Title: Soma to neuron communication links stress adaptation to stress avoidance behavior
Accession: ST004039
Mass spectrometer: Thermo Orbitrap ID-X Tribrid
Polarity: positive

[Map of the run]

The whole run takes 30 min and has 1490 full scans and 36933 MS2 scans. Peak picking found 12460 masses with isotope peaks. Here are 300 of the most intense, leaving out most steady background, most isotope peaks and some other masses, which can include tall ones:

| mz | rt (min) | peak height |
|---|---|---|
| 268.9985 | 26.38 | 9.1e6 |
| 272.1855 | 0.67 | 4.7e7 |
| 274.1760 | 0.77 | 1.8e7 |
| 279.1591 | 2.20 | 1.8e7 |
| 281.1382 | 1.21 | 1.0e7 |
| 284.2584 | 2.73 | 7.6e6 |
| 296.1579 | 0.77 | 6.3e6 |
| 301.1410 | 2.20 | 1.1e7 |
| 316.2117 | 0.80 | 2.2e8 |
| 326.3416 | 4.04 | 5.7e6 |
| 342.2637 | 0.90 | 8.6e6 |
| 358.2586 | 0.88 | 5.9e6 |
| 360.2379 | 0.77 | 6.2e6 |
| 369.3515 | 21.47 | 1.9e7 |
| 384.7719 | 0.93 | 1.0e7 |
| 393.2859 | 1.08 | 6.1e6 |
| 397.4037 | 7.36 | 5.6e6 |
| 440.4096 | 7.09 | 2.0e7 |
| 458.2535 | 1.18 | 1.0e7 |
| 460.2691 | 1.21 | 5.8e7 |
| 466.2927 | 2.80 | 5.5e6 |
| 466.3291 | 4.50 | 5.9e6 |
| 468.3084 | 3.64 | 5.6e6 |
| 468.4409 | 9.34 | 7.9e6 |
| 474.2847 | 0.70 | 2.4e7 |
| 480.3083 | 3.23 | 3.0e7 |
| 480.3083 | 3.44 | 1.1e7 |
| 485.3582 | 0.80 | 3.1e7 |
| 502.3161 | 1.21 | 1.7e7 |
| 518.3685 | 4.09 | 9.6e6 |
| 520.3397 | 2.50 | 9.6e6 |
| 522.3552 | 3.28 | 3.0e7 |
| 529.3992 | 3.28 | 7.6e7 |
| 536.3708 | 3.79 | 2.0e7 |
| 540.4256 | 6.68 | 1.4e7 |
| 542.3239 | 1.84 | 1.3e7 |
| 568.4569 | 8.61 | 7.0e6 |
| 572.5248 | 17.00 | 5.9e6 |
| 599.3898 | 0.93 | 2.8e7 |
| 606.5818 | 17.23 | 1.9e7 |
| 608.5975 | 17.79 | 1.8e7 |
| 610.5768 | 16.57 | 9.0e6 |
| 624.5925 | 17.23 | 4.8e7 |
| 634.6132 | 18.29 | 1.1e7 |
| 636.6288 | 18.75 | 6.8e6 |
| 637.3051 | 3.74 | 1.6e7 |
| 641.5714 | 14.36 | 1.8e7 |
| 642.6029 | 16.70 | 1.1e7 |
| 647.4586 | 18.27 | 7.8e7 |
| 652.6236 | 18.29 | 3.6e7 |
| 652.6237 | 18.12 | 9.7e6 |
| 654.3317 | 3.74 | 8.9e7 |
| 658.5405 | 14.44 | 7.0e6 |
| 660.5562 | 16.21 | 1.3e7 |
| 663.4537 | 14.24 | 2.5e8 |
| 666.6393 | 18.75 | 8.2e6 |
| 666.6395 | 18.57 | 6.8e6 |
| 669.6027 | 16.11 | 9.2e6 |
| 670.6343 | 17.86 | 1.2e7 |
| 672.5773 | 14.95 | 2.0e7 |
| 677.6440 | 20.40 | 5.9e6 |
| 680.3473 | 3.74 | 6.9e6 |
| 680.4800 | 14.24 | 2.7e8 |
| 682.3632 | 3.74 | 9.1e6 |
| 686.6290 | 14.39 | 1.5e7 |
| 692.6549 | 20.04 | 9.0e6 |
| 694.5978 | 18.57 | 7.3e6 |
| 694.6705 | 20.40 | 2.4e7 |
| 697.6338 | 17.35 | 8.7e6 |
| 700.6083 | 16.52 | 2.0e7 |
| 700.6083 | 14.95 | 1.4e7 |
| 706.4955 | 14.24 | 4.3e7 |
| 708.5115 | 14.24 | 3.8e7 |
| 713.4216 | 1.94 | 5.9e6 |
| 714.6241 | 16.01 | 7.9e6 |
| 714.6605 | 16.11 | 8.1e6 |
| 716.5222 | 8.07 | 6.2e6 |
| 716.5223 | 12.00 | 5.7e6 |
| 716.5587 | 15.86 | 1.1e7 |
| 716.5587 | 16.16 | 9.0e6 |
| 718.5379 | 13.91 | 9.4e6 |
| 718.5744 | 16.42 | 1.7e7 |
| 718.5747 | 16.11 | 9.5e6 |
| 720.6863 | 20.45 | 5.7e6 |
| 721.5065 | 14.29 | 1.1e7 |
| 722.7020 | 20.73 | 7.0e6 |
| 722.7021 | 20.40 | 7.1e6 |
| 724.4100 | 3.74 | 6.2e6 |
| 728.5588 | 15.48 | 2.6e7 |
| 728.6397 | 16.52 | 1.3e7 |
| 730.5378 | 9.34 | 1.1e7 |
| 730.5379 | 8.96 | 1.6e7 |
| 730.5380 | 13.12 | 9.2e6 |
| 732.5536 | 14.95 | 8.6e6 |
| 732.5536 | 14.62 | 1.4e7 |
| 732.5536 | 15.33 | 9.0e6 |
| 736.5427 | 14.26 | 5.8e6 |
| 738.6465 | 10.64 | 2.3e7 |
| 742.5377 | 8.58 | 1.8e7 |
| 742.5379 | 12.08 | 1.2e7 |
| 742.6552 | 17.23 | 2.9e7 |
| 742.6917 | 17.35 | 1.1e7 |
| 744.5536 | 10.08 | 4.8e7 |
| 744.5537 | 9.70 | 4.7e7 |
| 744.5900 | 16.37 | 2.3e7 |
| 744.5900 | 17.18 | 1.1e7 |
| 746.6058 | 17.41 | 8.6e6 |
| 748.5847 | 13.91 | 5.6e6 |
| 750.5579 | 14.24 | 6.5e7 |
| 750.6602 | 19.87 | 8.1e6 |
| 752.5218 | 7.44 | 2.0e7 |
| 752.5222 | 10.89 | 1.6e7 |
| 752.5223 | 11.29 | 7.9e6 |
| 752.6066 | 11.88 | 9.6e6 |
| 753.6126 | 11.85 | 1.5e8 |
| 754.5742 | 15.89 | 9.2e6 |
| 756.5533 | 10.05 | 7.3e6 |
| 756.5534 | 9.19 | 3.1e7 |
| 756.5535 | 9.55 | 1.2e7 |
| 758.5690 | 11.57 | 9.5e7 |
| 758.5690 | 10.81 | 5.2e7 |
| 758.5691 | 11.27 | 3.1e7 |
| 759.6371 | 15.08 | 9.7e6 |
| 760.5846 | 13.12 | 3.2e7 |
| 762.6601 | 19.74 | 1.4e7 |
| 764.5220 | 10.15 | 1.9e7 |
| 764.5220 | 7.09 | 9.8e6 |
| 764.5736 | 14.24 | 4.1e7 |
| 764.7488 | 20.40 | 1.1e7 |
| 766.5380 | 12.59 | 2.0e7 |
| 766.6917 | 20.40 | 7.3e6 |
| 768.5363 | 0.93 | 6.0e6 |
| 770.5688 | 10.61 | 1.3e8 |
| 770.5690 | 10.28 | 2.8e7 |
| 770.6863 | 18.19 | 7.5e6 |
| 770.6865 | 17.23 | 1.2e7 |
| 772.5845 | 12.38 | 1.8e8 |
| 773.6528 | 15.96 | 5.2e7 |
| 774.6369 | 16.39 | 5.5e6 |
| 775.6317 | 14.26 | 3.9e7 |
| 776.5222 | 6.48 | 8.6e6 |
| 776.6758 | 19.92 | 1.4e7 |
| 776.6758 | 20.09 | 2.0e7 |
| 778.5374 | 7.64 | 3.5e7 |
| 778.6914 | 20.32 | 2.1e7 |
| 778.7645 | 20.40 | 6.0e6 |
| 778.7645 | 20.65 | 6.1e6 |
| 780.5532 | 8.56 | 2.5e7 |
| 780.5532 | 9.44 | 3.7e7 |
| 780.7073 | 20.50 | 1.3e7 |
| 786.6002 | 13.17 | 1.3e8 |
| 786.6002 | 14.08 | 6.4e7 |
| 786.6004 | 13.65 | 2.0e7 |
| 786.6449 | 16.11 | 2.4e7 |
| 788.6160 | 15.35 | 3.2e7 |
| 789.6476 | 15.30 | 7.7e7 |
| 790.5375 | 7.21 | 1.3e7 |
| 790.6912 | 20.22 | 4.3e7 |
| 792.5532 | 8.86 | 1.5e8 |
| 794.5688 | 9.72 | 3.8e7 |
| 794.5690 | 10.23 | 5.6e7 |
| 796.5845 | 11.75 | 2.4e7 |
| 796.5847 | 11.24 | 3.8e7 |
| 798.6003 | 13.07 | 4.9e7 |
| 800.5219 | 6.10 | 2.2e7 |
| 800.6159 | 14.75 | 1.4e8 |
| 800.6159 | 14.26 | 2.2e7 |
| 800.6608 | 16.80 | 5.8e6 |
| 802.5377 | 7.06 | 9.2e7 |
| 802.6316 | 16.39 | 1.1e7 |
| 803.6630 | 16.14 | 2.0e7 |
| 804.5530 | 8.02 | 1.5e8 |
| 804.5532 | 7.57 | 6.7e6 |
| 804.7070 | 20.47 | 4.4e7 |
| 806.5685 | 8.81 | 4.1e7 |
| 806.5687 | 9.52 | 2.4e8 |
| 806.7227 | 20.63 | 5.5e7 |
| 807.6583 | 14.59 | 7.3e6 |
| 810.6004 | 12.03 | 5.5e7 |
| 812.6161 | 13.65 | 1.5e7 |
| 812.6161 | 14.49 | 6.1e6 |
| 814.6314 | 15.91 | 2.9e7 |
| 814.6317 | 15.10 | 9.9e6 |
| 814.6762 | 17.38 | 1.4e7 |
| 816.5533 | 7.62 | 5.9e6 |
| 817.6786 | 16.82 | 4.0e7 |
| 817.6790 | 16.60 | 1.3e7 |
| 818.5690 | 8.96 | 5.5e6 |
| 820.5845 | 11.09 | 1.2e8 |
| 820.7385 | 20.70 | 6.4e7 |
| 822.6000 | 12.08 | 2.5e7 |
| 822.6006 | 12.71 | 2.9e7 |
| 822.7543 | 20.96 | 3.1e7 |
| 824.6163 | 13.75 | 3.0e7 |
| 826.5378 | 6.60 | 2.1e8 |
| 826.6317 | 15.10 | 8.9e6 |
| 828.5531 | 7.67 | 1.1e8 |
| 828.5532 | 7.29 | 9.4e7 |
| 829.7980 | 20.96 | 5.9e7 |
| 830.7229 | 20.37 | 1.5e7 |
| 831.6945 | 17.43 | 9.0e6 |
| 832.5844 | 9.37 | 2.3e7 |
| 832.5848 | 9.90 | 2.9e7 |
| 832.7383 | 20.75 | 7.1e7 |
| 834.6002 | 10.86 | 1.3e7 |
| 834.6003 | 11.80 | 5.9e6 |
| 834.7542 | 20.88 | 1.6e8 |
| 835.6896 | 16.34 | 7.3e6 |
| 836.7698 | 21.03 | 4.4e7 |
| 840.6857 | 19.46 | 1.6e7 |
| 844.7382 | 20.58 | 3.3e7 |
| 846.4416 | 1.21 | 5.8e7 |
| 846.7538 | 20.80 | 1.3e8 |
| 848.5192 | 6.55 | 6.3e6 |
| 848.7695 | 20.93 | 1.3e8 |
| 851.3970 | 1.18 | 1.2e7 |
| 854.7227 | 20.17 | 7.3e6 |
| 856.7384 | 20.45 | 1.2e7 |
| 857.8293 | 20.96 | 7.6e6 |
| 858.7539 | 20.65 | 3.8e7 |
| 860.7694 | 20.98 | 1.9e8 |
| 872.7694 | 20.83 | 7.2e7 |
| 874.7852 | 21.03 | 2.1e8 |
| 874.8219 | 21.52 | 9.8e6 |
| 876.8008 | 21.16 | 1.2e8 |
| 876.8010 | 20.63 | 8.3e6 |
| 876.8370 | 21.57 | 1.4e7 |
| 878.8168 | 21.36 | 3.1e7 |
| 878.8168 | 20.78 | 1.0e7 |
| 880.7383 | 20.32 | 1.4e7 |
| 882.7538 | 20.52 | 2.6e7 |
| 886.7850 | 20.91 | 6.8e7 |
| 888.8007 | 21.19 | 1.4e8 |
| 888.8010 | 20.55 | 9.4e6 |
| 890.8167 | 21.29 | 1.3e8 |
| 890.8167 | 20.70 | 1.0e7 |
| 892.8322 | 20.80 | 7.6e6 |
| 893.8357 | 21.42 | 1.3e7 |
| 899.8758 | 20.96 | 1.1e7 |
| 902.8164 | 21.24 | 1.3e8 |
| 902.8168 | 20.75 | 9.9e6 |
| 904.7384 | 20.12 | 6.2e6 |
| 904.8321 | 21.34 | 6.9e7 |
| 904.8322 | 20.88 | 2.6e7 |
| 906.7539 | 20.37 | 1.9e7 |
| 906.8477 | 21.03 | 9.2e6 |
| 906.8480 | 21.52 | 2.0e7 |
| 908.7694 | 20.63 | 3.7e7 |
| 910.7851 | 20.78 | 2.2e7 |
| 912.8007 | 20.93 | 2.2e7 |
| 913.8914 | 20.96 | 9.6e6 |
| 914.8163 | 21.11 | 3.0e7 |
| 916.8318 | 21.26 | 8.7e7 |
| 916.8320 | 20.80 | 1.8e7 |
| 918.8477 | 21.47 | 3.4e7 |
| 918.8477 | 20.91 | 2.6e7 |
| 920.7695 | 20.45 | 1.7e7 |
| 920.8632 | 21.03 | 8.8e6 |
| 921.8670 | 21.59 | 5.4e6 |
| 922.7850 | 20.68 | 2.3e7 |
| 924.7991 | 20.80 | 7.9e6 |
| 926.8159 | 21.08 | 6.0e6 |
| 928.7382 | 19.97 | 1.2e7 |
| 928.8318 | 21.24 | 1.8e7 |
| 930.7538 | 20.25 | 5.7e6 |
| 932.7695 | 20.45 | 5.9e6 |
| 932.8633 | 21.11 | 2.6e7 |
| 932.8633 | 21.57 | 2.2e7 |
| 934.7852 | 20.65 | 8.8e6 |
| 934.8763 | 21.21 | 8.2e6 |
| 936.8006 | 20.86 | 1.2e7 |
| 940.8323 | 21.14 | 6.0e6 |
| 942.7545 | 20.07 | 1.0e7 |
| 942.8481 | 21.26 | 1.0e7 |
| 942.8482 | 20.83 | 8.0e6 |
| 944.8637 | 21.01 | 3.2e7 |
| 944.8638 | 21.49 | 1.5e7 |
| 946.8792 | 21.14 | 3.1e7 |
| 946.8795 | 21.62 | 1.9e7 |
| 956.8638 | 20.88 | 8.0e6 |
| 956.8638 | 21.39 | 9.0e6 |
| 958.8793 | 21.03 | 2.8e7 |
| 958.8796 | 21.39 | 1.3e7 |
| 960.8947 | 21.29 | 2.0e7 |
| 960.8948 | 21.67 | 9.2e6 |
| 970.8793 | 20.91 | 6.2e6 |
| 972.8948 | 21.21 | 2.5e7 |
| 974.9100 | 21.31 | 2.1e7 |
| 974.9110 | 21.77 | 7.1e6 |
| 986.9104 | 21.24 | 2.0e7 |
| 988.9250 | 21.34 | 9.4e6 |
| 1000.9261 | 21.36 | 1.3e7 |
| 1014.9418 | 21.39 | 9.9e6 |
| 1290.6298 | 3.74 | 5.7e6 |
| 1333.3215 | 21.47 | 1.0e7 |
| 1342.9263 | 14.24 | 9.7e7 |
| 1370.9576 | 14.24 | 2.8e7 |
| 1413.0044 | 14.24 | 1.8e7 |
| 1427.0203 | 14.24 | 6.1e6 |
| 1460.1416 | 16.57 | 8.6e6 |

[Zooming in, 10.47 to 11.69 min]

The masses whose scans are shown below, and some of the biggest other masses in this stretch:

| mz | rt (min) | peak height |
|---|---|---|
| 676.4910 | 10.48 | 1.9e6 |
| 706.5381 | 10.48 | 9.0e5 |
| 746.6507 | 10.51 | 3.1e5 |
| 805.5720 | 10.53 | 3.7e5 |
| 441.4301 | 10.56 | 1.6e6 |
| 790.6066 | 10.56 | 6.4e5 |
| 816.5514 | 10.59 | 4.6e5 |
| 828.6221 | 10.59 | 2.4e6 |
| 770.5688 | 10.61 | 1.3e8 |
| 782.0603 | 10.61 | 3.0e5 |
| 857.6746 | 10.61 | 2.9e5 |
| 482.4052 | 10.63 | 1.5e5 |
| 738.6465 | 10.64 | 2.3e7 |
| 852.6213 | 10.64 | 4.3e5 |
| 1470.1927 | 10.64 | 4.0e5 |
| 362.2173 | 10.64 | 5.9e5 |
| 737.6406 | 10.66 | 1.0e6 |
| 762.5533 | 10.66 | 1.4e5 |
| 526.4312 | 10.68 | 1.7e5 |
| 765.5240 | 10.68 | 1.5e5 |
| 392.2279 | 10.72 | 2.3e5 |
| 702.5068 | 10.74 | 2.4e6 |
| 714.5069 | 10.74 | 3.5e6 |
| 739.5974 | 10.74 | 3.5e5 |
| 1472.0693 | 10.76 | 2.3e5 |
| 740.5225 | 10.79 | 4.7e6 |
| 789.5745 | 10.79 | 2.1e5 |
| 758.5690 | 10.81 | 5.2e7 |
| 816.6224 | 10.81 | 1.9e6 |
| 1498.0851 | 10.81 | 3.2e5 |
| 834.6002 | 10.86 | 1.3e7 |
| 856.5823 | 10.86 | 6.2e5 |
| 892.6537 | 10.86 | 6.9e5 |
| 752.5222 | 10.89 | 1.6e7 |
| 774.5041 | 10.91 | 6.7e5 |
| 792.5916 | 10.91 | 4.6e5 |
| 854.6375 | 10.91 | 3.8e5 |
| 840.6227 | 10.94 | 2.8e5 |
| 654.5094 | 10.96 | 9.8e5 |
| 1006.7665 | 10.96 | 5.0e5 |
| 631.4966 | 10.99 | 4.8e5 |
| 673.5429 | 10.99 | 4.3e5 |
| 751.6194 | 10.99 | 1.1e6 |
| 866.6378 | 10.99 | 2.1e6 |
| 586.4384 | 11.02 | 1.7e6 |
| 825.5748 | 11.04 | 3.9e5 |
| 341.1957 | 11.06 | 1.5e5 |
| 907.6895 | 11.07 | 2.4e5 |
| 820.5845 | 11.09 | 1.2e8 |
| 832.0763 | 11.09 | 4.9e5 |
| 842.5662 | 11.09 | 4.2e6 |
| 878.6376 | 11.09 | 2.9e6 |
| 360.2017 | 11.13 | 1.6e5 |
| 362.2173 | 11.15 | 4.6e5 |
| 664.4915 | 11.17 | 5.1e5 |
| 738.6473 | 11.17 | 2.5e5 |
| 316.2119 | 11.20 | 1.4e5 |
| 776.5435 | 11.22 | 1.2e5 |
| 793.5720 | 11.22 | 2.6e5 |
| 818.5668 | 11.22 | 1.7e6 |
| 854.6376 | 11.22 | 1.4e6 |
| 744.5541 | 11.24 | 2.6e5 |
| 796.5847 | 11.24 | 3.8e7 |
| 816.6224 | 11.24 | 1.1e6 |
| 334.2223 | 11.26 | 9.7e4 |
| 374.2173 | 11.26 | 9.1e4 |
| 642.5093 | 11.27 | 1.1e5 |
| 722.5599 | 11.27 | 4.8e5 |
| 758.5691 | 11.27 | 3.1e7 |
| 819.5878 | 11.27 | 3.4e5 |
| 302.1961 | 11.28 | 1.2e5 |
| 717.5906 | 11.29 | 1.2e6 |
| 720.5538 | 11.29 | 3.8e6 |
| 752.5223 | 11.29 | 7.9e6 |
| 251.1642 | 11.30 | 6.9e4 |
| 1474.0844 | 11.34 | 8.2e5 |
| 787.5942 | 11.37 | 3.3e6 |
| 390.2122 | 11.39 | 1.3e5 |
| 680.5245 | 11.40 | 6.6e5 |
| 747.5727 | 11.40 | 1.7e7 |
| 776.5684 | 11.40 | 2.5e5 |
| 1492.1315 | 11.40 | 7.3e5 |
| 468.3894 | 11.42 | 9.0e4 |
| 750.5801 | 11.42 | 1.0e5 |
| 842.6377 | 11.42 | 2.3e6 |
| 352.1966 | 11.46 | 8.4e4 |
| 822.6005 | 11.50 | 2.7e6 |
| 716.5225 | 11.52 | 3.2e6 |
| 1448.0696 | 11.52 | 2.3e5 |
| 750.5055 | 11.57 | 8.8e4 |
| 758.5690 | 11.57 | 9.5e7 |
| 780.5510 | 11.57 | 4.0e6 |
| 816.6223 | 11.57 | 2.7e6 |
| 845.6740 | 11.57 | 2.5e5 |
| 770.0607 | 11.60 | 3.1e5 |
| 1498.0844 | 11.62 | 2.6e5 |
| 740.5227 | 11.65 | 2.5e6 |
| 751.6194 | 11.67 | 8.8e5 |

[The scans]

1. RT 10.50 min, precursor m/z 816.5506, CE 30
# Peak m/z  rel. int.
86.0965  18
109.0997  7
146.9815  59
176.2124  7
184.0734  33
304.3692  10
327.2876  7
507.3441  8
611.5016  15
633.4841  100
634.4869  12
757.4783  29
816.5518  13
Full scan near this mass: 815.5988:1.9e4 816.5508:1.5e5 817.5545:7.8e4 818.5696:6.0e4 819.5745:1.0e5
C45H80NNaO8P+; most likely C45H80NO8P as [M+Na]+. No structure assigned. Likely class: Glycerophospholipids.
Peaks: 86.0965 C5H12N+ | 146.9815 C2H5NaO4P+ | 757.4783 C42H71NaO8P+ | 816.5518 precursor

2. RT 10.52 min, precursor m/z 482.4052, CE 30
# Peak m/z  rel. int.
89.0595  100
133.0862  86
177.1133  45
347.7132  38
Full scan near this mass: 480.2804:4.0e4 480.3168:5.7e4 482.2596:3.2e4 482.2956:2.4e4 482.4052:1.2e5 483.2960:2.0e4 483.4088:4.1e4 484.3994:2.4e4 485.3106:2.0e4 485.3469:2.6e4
C25H56NO7+; most likely C25H52O7 as [M+NH4]+. No structure assigned. Likely class: Organooxygen compounds. This scan alone may not settle the call.
Chance of each structure for C25H52O7 [M+NH4]+: CCCCCCCCCCCCCOCCOCCOCCOCCOCCOCCO 0.34 | none of these 0.66

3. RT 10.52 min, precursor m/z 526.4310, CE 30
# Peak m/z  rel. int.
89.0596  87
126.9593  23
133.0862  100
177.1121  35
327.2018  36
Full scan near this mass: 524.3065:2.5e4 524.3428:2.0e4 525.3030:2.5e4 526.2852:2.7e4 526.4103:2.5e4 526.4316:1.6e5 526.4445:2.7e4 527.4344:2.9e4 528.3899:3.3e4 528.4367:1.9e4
C27H60NO8+; most likely C27H56O8 as [M+NH4]+. No structure assigned. Likely class: Organooxygen compounds.
Chance of each structure for C27H56O8 [M+NH4]+: CCCCCCCCCCCCCOCCOCCOCCOCCOCCOCCOCCO 0.18 | none of these 0.82

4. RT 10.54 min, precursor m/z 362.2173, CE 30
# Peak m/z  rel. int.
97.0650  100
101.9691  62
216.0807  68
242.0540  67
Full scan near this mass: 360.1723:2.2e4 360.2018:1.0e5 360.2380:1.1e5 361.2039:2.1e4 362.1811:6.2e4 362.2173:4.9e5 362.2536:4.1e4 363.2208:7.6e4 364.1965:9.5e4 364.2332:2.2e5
Ion formula probably C17H32NO7+. This scan alone may not settle the call. Much of the strong signal is not assigned to this ion.

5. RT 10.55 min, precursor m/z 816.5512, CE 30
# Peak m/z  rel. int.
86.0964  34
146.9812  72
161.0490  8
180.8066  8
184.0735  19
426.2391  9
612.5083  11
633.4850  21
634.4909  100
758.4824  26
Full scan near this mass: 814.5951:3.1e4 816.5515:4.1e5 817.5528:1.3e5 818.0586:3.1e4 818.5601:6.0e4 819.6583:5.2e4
C45H80NNaO8P+; most likely C45H80NO8P as [M+Na]+. No structure assigned. Likely class: Glycerophospholipids. This scan alone may not settle the call.
Peaks: 86.0964 C5H12N+ | 146.9812 C2H5NaO4P+ | 612.5083 C34H72NNaO4P+ | 634.4909 C36H70NNaO4P+ | 758.4824 C42H72NaO8P+•

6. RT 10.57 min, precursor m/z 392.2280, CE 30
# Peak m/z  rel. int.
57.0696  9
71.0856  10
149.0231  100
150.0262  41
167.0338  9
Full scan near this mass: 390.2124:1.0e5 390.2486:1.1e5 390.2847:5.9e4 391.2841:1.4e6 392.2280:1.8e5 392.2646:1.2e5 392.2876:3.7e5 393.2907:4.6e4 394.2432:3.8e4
Ion formula probably C18H34NO8+. The call may need more than this one scan. The spectrum may be mixed.
Peaks: 57.0696 C4H9+ | 71.0856 C5H11+ | 149.0231 C8H5O3+ | 167.0338 C8H7O4+

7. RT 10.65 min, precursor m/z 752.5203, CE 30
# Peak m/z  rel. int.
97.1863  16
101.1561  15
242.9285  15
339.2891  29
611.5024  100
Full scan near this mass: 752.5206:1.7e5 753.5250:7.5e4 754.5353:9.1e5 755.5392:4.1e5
Ion formula C42H75NO8P+; adduct and structure open. Likely class: Glycerophospholipids. This scan alone may not settle the call.
Peaks: 339.2891 C21H39O3+ | 611.5024 C40H67O4+

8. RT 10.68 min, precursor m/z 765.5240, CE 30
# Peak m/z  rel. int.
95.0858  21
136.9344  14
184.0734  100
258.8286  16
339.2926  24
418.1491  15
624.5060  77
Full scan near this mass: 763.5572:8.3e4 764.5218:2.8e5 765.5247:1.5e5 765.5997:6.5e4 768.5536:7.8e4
Ion formula C43H75NO8P+; adduct and structure open. The selected precursor is its M+1 isotope peak.

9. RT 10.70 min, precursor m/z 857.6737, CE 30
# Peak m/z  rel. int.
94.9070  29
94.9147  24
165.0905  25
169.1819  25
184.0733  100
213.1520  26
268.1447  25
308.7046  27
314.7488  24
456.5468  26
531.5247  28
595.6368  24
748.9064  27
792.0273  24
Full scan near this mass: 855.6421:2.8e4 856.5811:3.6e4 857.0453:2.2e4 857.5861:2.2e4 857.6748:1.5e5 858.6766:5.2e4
A weak lead: PC 40:3, C48H90NO8P, [M+NH4]+. Much of the strong signal is not assigned to this ion.

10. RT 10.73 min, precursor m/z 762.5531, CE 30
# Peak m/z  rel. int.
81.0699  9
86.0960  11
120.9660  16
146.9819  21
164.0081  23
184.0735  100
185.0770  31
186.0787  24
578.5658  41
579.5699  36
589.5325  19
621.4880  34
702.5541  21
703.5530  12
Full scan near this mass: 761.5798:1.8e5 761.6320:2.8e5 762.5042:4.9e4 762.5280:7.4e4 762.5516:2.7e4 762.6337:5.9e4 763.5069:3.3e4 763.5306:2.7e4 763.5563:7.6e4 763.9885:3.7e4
Fragments with one fitting formula: 86.0960 C5H12N+, 81.0699 C6H9+. The spectrum may be mixed.

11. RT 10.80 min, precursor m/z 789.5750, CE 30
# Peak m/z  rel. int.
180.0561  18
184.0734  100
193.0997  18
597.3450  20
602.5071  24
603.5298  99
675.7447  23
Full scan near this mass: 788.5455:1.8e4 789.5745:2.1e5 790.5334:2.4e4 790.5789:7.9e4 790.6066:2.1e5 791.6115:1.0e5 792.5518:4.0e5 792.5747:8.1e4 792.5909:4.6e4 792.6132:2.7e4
Ion formula probably C42H82N2O9P+.
Peaks: 184.0734 C5H15NO4P+ | 603.5298 C34H71N2O6+

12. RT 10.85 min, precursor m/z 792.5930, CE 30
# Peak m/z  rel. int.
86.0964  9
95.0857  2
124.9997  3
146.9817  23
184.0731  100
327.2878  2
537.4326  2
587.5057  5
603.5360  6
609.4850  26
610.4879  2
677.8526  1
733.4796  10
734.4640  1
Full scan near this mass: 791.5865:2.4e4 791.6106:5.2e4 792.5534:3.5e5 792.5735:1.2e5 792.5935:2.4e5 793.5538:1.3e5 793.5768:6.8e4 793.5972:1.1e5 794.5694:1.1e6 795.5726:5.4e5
Probably PC O-38:6, C46H82NO7P, as [M+H]+. The spectrum may be mixed.
Peaks: 86.0964 C5H12N+ | 184.0731 C5H15NO4P+

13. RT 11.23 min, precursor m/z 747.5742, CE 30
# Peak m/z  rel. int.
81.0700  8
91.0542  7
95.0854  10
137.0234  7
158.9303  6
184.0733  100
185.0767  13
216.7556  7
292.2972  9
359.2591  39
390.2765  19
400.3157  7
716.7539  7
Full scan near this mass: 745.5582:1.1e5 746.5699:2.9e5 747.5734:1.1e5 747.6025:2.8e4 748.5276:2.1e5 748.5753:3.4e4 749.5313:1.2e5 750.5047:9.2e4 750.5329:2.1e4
Probably PC 33:1, C41H80NO8P, as [M+H]+. The selected precursor is its M+1 isotope peak.

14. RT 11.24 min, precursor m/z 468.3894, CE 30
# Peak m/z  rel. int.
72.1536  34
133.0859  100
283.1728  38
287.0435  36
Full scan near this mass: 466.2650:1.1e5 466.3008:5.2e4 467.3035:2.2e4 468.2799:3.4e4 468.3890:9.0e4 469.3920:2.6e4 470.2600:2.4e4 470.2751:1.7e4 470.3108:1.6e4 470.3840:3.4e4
C24H54NO7+; most likely C24H50O7 as [M+NH4]+. No structure assigned.

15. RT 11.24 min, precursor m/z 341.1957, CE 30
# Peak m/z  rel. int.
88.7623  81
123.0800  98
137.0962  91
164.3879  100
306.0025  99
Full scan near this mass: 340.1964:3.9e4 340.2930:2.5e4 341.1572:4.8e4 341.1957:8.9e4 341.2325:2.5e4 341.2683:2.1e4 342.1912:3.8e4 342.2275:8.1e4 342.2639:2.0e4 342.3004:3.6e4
Ion formula probably C18H29O6+. This scan alone may not settle the call. Much of the strong signal is not assigned to this ion. The spectrum may be mixed.

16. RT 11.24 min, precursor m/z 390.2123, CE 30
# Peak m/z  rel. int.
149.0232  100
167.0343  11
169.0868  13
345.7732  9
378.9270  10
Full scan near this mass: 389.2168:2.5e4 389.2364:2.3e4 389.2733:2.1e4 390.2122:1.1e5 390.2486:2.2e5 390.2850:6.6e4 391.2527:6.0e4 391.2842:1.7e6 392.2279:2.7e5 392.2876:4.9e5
Ion formula probably C18H32NO8+. The spectrum may be mixed.
Peaks: 149.0232 C8H5O3+ | 167.0343 C8H7O4+

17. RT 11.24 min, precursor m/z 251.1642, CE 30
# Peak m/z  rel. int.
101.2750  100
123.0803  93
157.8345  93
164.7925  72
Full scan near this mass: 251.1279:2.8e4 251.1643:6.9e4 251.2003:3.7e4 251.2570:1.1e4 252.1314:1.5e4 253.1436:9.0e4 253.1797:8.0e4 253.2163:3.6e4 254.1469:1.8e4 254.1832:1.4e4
Ion formula probably C15H23O3+. This scan alone may not settle the call. Much of the strong signal is not assigned to this ion. The spectrum may be mixed.

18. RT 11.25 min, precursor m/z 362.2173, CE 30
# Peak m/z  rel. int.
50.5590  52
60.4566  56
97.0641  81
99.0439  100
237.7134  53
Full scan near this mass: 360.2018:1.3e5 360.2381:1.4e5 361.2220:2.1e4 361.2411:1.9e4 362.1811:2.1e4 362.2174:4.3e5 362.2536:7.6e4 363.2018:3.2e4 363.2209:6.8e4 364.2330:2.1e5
Ion formula probably C17H32NO7+. This scan alone may not settle the call.
Peaks: 97.0641 C6H9O+ | 99.0439 C5H7O2+

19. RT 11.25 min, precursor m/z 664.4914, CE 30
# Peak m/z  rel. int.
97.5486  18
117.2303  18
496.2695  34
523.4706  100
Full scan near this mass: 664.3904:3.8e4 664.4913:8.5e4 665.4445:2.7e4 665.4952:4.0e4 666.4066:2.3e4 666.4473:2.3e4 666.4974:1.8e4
Ion formula C35H71NO8P+; adduct and structure open.
Peaks: 523.4706 C33H63O4+

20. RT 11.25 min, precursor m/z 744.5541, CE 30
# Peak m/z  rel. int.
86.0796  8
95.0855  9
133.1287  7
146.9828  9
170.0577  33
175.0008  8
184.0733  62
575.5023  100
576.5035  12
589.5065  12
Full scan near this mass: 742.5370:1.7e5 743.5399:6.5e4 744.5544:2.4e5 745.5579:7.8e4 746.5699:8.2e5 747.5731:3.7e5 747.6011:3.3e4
C41H79NO8P+; most likely C41H78NO8P as [M+H]+. No structure assigned. Likely class: Glycerophospholipids.
Peaks: 95.0855 C7H11+ | 170.0577 C4H13NO4P+ | 175.0008 C2H8O7P+ | 184.0733 C5H15NO4P+ | 575.5023 C37H67O4+ | 589.5065 C37H67NO4+•
Chance of each structure for C41H78NO8P [M+H]+: CCCCCC=CCC=CCCCCCCCC(=O)OC(COC(=O)CCCCCCCCCCCCCCC)COP(=O)(O)OCCN(C)C 0.19 | CCCCCC=CCC=CCCCCCCCC(=O)OCC(COP(=O)(O)OCCN(C)C)OC(=O)CCCCCCCCCCCCCCC 0.18 | CCCCC=CCCCCCCCC(=O)OCC(COP(=O)(O)OCCN(C)C)OC(=O)CCCCCCCCCC=CCCCCCCCC 0.05 | none of these 0.58

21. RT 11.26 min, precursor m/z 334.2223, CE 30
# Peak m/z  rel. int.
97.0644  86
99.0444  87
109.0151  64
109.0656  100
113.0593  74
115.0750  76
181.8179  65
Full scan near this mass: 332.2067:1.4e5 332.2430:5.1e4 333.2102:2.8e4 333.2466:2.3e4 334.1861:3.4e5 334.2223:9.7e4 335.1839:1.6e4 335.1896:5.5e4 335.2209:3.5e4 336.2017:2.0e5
Ion formula probably C16H32NO6+. The spectrum may be mixed.
Peaks: 97.0644 C6H9O+ | 99.0444 C5H7O2+ | 109.0151 C5H3NO2+• | 109.0656 C7H9O+ | 113.0593 C6H9O2+ | 115.0750 C6H11O2+

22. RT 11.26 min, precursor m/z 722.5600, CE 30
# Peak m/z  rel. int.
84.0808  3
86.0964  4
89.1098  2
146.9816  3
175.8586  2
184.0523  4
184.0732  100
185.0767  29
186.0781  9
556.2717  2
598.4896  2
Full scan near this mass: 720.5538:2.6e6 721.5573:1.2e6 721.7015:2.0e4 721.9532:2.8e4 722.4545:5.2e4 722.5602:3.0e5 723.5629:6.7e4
Lipid PC 31:0 (C39H78NO8P, [M+H]+); chains and positions are not fixed. The selected precursor is its M+2 isotope peak.

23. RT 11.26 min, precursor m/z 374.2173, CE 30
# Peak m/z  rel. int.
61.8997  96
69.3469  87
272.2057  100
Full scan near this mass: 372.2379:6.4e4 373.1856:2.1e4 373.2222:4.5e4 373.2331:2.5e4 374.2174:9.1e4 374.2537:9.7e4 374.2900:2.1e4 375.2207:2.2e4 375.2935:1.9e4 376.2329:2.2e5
Ion formula probably C18H32NO7+. This scan alone may not settle the call. Much of the strong signal is not assigned to this ion. The spectrum may be mixed.

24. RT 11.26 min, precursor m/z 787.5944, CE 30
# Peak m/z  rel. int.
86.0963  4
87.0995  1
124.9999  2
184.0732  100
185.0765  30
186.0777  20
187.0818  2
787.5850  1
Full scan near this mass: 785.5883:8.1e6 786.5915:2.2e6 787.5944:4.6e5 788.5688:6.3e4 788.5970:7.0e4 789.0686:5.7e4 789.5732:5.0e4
Ion formula probably C43H84N2O8P+. This ion alone may not settle the call.
Peaks: 86.0963 C5H12N+ | 184.0732 C5H15NO4P+

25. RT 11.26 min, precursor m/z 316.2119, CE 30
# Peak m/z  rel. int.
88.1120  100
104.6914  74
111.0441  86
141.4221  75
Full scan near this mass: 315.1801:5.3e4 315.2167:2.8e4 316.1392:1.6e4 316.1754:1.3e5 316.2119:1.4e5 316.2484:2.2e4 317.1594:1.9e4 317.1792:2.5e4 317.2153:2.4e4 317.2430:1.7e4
Ion formula probably C16H30NO5+. This scan alone may not settle the call. The spectrum may be mixed.
Peaks: 88.1120 C5H14N+ | 111.0441 C6H7O2+

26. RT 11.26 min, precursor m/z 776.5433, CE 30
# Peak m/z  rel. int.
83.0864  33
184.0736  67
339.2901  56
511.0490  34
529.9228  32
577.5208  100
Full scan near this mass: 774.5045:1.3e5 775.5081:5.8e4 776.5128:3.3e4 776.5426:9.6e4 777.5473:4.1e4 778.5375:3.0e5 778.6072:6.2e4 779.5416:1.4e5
C41H79NO10P+; most likely C41H78NO10P as [M+H]+. No structure assigned.
Peaks: 184.0736 C5H15NO4P+ | 577.5208 C40H67NO+•

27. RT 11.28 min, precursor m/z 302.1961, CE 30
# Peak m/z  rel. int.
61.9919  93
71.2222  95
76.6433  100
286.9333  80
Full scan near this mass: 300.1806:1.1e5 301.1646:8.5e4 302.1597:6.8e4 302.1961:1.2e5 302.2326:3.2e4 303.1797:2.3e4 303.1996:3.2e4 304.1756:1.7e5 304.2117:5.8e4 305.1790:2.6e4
Ion formula probably C15H28NO5+. This scan alone may not settle the call. Much of the strong signal is not assigned to this ion.

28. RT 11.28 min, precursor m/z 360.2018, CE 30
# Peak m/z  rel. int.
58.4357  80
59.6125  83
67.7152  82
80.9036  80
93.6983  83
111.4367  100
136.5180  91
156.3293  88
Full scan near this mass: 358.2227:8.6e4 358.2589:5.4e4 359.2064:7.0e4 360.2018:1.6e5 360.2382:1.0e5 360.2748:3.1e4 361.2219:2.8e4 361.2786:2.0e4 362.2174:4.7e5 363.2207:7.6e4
Ion formula probably C17H30NO7+. This ion alone may not settle the call. Much of the strong signal is not assigned to this ion.

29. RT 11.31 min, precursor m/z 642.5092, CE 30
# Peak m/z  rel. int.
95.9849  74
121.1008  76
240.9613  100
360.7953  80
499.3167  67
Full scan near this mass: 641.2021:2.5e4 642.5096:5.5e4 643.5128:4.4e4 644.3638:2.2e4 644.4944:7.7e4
Reads as inorganic or metal-containing ion.

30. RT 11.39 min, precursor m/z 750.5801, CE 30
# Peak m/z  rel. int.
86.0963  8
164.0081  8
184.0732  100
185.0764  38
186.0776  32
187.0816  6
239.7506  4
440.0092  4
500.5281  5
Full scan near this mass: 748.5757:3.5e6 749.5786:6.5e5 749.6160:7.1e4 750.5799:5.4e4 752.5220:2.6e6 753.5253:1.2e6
Ion formula probably C44H81NO6P+. This ion alone may not settle the call.
Peaks: 86.0963 C5H12N+ | 184.0732 C5H15NO4P+

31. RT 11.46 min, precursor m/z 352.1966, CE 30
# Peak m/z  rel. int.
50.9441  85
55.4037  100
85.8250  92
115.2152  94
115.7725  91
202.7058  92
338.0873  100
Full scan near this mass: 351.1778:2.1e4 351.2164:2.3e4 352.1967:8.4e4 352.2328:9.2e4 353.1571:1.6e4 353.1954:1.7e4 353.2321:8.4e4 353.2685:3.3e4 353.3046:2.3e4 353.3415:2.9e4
Ion formula probably C15H30NO8+. This ion alone may not settle the call. Much of the strong signal is not assigned to this ion. The spectrum may be mixed.

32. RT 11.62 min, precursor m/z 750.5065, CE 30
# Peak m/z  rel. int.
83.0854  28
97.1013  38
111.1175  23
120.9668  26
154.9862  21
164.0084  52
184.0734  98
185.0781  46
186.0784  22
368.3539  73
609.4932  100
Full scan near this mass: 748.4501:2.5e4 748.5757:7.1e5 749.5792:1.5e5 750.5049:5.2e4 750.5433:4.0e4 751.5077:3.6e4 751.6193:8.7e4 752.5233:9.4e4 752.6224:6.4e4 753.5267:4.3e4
Ion formula probably C40H74NNaO8P+. Likely class: Glycerophospholipids.
Peaks: 83.0854 C6H11+ | 97.1013 C7H13+ | 111.1175 C8H15+ | 154.9862 C4H5NaO3P+ | 164.0084 C2H8NNaO4P+

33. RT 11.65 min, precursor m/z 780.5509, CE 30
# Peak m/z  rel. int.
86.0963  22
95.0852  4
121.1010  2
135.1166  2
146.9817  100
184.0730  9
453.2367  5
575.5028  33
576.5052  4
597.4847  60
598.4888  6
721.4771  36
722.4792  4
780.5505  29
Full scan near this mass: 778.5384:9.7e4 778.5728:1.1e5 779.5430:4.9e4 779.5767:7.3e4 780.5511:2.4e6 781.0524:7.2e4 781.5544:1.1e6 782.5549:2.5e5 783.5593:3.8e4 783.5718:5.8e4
C42H80NNaO8P+; most likely C42H80NO8P as [M+Na]+. No structure assigned. Likely class: Glycerophospholipids.
Peaks: 86.0963 C5H12N+ | 146.9817 C2H5NaO4P+ | 453.2367 C22H39NaO6P+ | 575.5028 C37H67O4+ | 721.4771 C39H71NaO8P+ | 780.5505 precursor

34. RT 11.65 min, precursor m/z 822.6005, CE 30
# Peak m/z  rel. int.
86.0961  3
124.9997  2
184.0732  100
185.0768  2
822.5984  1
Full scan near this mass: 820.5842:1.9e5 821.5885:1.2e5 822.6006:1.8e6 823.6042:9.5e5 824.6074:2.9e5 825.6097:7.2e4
Ion formula probably C47H85NO8P+.
Peaks: 184.0732 C5H15NO4P+ | 822.5984 precursor

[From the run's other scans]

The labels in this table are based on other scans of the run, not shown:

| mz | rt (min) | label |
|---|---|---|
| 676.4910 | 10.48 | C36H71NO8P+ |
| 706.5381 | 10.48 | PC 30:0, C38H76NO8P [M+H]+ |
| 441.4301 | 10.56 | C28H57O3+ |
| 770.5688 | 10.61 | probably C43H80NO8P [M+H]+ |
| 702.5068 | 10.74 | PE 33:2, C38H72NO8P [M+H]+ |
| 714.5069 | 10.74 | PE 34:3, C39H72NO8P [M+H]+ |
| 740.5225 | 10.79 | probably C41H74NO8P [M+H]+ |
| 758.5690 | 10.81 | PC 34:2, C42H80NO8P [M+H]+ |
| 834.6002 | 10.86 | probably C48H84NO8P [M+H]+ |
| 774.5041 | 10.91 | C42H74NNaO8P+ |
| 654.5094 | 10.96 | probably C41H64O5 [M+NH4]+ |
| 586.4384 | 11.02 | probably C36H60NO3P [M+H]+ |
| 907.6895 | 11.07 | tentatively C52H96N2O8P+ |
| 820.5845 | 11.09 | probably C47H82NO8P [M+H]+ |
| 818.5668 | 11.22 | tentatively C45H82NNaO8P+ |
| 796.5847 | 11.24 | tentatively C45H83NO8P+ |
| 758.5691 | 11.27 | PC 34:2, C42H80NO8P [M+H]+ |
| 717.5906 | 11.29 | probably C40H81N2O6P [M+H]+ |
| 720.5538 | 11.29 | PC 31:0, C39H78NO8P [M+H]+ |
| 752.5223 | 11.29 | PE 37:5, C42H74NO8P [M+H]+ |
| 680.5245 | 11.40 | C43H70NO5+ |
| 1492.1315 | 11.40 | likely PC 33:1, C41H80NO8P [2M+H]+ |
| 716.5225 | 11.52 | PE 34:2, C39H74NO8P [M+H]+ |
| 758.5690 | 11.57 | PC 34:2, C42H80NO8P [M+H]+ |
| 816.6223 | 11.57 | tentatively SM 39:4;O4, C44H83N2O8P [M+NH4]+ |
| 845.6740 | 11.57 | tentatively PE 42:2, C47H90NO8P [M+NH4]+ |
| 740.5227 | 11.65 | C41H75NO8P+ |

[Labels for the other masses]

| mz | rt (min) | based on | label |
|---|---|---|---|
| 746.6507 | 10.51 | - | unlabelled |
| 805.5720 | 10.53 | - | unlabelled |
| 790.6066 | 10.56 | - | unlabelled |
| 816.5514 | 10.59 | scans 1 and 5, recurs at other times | probably C45H80NO8P [M+Na]+ (perhaps background, or a peak's tail) |
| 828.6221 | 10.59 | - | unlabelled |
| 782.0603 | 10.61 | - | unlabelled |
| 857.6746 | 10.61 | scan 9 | tentatively PC 40:3, C48H90NO8P [M+NH4]+ (the spectrum may be mixed) |
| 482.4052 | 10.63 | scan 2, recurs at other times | probably C25H52O7 [M+NH4]+ (perhaps background, or a peak's tail) |
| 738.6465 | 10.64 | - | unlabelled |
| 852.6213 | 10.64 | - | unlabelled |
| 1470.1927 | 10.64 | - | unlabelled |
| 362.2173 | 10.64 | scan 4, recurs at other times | tentatively C17H32NO7+ (the spectrum may be mixed) (perhaps background, or a peak's tail) |
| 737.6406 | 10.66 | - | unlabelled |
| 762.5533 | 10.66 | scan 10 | unlabelled |
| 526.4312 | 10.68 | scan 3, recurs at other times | probably C27H56O8 [M+NH4]+ (perhaps background, or a peak's tail) |
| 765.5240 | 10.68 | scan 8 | perhaps an isotope peak of C43H75NO8P+ |
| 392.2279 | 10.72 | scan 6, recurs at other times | tentatively C18H34NO8+ (the spectrum may be mixed) (perhaps background, or a peak's tail) |
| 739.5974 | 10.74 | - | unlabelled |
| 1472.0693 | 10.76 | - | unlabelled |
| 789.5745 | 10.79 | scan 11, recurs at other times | tentatively C42H82N2O9P+ (perhaps background, or a peak's tail) |
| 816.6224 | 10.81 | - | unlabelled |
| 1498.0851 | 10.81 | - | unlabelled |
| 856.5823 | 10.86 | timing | probably [M+Na]+ of the molecule that gives 834.6002 (C48H84NO8P) |
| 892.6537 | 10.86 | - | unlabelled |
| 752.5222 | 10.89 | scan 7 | probably C42H75NO8P+ |
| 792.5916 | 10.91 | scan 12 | likely PC O-38:6, C46H82NO7P [M+H]+ (the spectrum may be mixed) |
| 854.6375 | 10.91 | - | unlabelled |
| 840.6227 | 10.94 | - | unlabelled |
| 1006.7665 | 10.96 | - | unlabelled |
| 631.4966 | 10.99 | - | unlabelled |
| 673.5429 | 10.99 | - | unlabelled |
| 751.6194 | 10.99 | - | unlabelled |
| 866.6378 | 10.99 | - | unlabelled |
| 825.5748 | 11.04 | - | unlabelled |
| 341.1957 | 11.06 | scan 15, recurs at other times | tentatively C18H29O6+ (the spectrum may be mixed) (perhaps background, or a peak's tail) |
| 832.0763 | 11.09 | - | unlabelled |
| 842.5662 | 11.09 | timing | probably [M+Na]+ of the molecule that gives 820.5845 (C47H82NO8P) |
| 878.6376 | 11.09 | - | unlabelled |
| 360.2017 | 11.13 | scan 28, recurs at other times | tentatively C17H30NO7+ (the spectrum may be mixed) (perhaps background, or a peak's tail) |
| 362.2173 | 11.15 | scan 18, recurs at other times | tentatively C17H32NO7+ (perhaps background, or a peak's tail) |
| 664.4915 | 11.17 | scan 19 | C35H71NO8P+ |
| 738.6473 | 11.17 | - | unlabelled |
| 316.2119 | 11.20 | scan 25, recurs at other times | tentatively C16H30NO5+ (the spectrum may be mixed) (perhaps background, or a peak's tail) |
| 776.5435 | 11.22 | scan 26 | probably C41H78NO10P [M+H]+ |
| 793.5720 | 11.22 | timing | probably [M+NH4]+ of the molecule that gives 776.5435 (C41H78NO10P) |
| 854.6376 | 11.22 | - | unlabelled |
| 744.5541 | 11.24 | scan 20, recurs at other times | probably C41H78NO8P [M+H]+ (perhaps background, or a peak's tail) |
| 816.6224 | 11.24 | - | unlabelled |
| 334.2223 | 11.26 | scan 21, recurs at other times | tentatively C16H32NO6+ (the spectrum may be mixed) (perhaps background, or a peak's tail) |
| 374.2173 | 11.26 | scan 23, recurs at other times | tentatively C18H32NO7+ (the spectrum may be mixed) (perhaps background, or a peak's tail) |
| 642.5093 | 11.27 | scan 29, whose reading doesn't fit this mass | unlabelled |
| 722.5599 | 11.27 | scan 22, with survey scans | probably an isotope peak of 720.5538 |
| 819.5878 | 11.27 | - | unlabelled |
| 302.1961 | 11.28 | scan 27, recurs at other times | tentatively C15H28NO5+ (the spectrum may be mixed) (perhaps background, or a peak's tail) |
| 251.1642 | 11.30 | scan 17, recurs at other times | tentatively C15H23O3+ (the spectrum may be mixed) (perhaps background, or a peak's tail) |
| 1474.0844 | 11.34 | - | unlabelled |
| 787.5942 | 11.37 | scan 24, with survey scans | probably an isotope peak of 784.5845, and not the ion that its scan alone suggests |
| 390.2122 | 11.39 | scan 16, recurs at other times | tentatively C18H32NO8+ (the spectrum may be mixed) (perhaps background, or a peak's tail) |
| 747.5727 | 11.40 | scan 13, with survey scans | probably an isotope peak of 746.5693 |
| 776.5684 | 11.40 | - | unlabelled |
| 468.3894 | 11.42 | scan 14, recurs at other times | probably C24H50O7 [M+NH4]+ (perhaps background, or a peak's tail) |
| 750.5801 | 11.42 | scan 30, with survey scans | probably an isotope peak of 746.5693, and not the ion that its scan alone suggests |
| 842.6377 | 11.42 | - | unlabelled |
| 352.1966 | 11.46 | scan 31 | tentatively C15H30NO8+ (the spectrum may be mixed) |
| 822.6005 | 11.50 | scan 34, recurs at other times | tentatively C47H85NO8P+ (perhaps background, or a peak's tail) |
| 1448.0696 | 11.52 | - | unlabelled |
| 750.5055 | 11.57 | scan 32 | tentatively C40H74NNaO8P+ |
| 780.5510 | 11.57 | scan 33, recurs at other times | probably C42H80NO8P [M+Na]+ (perhaps background, or a peak's tail) |
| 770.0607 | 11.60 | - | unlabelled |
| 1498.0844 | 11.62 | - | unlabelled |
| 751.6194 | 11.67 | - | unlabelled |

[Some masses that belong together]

- At 10.86 min, 2 masses probably come from one molecule, C48H84NO8P: 834.6002 [M+H]+ and 856.5823 [M+Na]+.
- At 11.09 min, 2 masses probably come from one molecule, C47H82NO8P: 820.5845 [M+H]+ and 842.5662 [M+Na]+.
- At 11.22 min, 2 masses probably come from one molecule, C41H78NO10P: 776.5435 [M+H]+ and 793.5720 [M+NH4]+.